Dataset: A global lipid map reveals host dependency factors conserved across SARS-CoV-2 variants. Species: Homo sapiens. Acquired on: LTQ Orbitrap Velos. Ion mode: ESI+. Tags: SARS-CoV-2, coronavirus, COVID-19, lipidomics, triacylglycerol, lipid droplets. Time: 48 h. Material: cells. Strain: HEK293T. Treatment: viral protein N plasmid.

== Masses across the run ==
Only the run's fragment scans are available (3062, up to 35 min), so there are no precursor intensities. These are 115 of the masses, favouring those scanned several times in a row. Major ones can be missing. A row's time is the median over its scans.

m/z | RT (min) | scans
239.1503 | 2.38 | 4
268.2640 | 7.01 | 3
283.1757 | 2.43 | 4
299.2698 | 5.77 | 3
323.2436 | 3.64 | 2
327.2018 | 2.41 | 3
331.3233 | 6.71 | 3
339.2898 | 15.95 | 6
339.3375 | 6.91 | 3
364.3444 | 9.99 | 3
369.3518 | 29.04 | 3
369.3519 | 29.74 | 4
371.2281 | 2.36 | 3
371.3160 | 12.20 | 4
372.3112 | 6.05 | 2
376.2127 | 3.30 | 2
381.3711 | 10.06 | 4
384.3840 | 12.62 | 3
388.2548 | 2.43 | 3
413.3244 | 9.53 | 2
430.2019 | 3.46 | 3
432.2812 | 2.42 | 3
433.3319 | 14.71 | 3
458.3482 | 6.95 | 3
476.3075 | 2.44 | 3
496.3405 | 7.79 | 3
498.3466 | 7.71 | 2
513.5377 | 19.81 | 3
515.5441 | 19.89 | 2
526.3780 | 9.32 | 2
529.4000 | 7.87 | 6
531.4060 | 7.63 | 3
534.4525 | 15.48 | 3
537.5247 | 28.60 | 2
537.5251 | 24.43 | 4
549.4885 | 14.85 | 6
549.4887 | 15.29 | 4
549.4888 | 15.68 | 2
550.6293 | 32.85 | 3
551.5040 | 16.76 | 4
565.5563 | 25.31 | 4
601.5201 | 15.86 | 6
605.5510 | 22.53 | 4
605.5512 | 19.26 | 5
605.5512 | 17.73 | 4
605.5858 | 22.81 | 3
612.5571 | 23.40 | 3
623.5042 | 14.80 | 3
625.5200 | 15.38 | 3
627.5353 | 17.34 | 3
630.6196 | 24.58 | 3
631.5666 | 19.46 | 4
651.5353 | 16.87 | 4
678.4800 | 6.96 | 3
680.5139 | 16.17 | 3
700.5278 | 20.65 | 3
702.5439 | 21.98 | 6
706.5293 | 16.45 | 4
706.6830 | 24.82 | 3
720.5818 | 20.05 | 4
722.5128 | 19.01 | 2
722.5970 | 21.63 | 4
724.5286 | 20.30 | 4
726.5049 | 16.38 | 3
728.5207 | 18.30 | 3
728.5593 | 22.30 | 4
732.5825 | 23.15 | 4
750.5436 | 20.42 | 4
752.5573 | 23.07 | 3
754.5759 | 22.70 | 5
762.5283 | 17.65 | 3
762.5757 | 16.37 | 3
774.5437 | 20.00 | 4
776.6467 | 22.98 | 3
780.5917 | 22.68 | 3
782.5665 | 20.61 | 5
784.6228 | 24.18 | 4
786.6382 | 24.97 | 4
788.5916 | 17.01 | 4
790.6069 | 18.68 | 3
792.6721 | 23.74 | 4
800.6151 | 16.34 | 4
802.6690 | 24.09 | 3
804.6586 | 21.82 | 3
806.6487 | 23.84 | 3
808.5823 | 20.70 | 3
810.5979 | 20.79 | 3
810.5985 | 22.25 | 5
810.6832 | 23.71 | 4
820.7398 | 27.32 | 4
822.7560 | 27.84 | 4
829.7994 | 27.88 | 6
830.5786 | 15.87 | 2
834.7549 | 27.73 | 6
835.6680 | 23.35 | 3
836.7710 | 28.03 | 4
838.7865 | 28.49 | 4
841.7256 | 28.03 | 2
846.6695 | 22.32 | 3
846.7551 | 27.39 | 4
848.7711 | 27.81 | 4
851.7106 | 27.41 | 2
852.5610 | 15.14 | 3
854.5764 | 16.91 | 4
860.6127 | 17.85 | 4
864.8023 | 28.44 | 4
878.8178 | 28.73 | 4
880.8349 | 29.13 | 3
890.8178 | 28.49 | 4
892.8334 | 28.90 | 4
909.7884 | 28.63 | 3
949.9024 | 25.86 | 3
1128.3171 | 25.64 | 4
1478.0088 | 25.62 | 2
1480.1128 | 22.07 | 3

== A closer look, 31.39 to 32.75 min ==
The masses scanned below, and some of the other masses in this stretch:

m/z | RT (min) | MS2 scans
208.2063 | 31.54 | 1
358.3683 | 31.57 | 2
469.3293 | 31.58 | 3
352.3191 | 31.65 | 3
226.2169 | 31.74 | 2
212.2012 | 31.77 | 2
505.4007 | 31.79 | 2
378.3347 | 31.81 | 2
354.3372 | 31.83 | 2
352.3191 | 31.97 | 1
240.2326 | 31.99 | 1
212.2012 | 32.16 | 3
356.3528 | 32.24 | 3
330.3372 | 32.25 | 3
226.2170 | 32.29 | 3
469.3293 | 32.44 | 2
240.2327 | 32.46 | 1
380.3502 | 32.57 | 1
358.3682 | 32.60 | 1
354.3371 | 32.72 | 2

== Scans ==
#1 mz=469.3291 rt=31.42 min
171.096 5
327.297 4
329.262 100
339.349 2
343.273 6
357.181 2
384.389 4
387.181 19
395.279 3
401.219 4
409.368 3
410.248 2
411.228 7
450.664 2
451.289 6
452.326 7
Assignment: Best ion formula, uncertain: C28H46NaO4+. This scan alone may not settle the call. Some main peaks are unassigned, so the spectrum may be mixed.

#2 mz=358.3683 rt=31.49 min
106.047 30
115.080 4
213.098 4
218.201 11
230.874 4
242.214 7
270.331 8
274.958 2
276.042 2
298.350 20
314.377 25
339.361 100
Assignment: Best ion formula, uncertain: C22H48NO2+.

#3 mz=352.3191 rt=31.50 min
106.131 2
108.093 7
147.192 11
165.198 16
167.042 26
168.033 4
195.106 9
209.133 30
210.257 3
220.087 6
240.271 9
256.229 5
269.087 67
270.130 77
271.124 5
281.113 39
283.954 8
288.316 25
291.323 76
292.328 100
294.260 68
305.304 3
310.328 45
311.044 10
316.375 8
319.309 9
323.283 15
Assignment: Best ion formula, uncertain: C20H43NNaO2+. This ion alone may not settle the call. Some main peaks are unassigned, so the spectrum may be mixed.

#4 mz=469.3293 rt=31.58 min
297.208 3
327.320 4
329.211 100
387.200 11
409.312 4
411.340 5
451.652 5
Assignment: Best ion formula, uncertain: C28H46NaO4+. This scan alone may not settle the call. (p = 0.84).
Peak assignments:
  m/z 329.211 C21H29O3+

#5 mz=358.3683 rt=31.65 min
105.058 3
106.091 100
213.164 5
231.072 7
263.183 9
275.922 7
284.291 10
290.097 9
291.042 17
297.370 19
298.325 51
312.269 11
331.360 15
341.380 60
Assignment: Ion formula C22H48NO2+; adduct and structure open. Some main peaks are unassigned, so the spectrum may be mixed.

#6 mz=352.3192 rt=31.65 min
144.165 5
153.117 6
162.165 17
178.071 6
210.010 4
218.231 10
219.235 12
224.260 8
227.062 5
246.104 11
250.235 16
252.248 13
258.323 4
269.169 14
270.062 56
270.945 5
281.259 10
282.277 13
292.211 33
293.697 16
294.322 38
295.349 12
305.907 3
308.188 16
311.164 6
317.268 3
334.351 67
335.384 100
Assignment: Ion formula C20H43NNaO2+; adduct and structure open. This ion alone may not settle the call. Some main peaks are unassigned, so the spectrum may be mixed.

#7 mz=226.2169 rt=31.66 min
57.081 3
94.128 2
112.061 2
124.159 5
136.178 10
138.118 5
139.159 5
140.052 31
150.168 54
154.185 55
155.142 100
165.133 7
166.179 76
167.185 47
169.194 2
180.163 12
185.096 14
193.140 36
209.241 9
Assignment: Best ion formula, uncertain: C14H28NO+. This scan alone may not settle the call. Some main peaks are unassigned, so the spectrum may be mixed.

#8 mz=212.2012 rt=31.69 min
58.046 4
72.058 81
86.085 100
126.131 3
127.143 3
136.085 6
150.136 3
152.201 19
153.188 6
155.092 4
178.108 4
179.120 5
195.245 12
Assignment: Best ion formula, uncertain: C13H26NO+. This scan alone may not settle the call. Some main peaks are unassigned, so the spectrum may be mixed.

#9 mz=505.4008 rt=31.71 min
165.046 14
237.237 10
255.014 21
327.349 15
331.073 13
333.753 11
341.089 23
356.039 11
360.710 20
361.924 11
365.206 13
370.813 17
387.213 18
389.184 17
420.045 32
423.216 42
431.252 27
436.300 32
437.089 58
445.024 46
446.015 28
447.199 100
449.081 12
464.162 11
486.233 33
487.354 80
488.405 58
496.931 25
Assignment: Best ion formula, uncertain: C30H53N2O4+. This scan alone may not settle the call. Some main peaks are unassigned, so the spectrum may be mixed.

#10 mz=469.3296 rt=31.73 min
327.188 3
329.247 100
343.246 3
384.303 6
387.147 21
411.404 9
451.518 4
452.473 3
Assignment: Ion C28H46NaO4+, likely [M+Na]+ of C28H46O4; structure open. (p = 0.71). Class: Benzene and substituted derivatives. This scan alone may not settle the call.
Peak assignments:
  m/z 329.247 C22H33O2+ (C6H13NaO2 lost)

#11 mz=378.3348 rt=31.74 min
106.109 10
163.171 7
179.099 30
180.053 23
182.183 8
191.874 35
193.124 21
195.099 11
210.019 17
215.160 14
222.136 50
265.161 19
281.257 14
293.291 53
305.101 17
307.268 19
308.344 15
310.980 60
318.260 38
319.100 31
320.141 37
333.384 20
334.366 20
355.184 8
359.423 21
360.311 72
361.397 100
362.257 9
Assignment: Best ion formula, uncertain: C22H45NNaO2+. This ion alone may not settle the call. Some main peaks are unassigned, so the spectrum may be mixed.

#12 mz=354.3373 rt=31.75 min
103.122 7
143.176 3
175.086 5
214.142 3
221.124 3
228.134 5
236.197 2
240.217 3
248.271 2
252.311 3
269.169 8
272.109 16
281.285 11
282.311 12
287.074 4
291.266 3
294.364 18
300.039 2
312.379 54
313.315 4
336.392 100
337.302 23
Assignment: Best ion formula, uncertain: C22H44NO2+. Some main peaks are unassigned, so the spectrum may be mixed.

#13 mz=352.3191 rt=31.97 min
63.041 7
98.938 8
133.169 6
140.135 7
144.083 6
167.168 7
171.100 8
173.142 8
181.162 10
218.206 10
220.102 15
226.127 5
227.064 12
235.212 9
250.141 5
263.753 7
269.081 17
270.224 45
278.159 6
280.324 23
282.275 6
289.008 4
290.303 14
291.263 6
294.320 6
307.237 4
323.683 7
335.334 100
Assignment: Best ion formula, uncertain: C20H43NNaO2+. This ion alone may not settle the call. Some main peaks are unassigned, so the spectrum may be mixed.

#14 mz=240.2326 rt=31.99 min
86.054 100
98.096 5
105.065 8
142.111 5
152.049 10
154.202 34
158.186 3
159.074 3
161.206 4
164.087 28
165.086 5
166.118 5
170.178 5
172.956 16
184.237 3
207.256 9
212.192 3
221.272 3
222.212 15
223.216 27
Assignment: Best ion formula, uncertain: C15H30NO+. This scan alone may not settle the call. Some main peaks are unassigned, so the spectrum may be mixed.

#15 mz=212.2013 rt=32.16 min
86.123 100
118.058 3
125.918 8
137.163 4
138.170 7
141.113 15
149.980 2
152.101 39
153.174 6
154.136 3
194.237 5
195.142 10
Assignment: Best ion formula, uncertain: C13H26NO+. This scan alone may not settle the call. Some main peaks are unassigned, so the spectrum may be mixed.

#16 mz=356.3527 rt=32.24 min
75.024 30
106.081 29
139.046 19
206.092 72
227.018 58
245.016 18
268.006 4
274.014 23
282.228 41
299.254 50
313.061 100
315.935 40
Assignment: Ion formula C22H46NO2+; adduct and structure open. Some main peaks are unassigned, so the spectrum may be mixed.

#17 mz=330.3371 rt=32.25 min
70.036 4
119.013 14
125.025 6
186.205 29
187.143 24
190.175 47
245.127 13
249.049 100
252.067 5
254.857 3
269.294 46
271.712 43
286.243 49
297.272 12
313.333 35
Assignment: Best ion formula, uncertain: C20H44NO2+. Some main peaks are unassigned, so the spectrum may be mixed.

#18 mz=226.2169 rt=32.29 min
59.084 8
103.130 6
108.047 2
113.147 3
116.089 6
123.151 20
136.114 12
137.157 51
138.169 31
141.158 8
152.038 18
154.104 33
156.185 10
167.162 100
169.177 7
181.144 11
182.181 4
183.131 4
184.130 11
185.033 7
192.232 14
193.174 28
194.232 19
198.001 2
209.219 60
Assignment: Best ion formula, uncertain: C14H28NO+. This scan alone may not settle the call. Some main peaks are unassigned, so the spectrum may be mixed.

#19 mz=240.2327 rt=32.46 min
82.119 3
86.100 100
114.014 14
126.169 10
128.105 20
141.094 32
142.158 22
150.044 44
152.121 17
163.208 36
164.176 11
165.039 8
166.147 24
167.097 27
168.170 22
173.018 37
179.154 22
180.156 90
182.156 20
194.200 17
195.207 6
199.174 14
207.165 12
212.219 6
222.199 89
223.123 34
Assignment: Ion formula C15H30NO+; adduct and structure open. This scan alone may not settle the call. Some main peaks are unassigned, so the spectrum may be mixed.

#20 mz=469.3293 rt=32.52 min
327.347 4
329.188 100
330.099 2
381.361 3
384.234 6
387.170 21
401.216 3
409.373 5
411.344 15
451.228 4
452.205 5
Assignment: Best ion formula, uncertain: C28H46NaO4+. This scan alone may not settle the call. Some main peaks are unassigned, so the spectrum may be mixed.

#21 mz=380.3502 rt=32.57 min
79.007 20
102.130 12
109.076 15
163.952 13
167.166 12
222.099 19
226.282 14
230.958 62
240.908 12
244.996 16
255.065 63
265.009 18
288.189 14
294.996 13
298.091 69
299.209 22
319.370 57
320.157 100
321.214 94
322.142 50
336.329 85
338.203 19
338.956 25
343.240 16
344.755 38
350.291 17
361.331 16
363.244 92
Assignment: Best ion formula, uncertain: C22H47NNaO2+. This ion alone may not settle the call. Some main peaks are unassigned, so the spectrum may be mixed.

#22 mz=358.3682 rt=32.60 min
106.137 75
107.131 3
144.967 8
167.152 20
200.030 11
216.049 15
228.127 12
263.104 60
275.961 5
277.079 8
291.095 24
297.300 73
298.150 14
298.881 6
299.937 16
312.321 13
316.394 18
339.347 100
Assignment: Ion formula C22H48NO2+; adduct and structure open. This scan alone may not settle the call.

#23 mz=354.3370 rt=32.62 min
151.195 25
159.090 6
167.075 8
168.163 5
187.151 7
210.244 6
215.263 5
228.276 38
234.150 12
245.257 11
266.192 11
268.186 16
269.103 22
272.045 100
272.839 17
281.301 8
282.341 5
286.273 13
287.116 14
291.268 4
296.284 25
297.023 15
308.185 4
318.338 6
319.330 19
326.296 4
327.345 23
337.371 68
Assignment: Best ion formula, uncertain: C22H44NO2+. This scan alone may not settle the call. Some main peaks are unassigned, so the spectrum may be mixed.

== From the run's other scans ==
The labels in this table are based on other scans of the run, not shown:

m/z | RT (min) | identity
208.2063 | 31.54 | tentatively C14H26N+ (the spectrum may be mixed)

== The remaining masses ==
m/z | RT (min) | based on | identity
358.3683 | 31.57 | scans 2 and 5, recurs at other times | tentatively C22H48NO2+ (perhaps background, or a peak's tail)
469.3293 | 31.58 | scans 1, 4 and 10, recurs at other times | probably C28H46O4 [M+Na]+ (perhaps background, or a peak's tail)
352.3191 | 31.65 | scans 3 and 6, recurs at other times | tentatively C20H43NNaO2+ (the spectrum may be mixed) (perhaps background, or a peak's tail)
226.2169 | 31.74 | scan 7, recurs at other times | tentatively C14H28NO+ (the spectrum may be mixed) (perhaps background, or a peak's tail)
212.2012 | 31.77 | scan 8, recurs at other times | tentatively C13H26NO+ (the spectrum may be mixed) (perhaps background, or a peak's tail)
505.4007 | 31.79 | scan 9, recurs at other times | tentatively C30H53N2O4+ (the spectrum may be mixed) (perhaps background, or a peak's tail)
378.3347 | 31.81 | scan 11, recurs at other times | tentatively C22H45NNaO2+ (the spectrum may be mixed) (perhaps background, or a peak's tail)
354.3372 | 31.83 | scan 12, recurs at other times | tentatively C22H44NO2+ (the spectrum may be mixed) (perhaps background, or a peak's tail)
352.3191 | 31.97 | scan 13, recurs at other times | tentatively C20H43NNaO2+ (the spectrum may be mixed) (perhaps background, or a peak's tail)
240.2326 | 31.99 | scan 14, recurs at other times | tentatively C15H30NO+ (the spectrum may be mixed) (perhaps background, or a peak's tail)
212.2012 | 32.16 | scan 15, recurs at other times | tentatively C13H26NO+ (the spectrum may be mixed) (perhaps background, or a peak's tail)
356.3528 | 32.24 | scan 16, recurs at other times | probably C22H46NO2+ (the spectrum may be mixed) (perhaps background, or a peak's tail)
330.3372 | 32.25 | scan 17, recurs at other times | tentatively C20H44NO2+ (the spectrum may be mixed) (perhaps background, or a peak's tail)
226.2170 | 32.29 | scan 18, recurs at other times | tentatively C14H28NO+ (the spectrum may be mixed) (perhaps background, or a peak's tail)
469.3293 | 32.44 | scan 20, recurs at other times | tentatively C28H46NaO4+ (the spectrum may be mixed) (perhaps background, or a peak's tail)
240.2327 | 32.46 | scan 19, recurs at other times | probably C15H30NO+ (the spectrum may be mixed) (perhaps background, or a peak's tail)
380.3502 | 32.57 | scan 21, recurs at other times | tentatively C22H47NNaO2+ (the spectrum may be mixed) (perhaps background, or a peak's tail)
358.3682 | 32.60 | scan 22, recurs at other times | probably C22H48NO2+ (perhaps background, or a peak's tail)
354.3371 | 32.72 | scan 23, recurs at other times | tentatively C22H44NO2+ (the spectrum may be mixed) (perhaps background, or a peak's tail)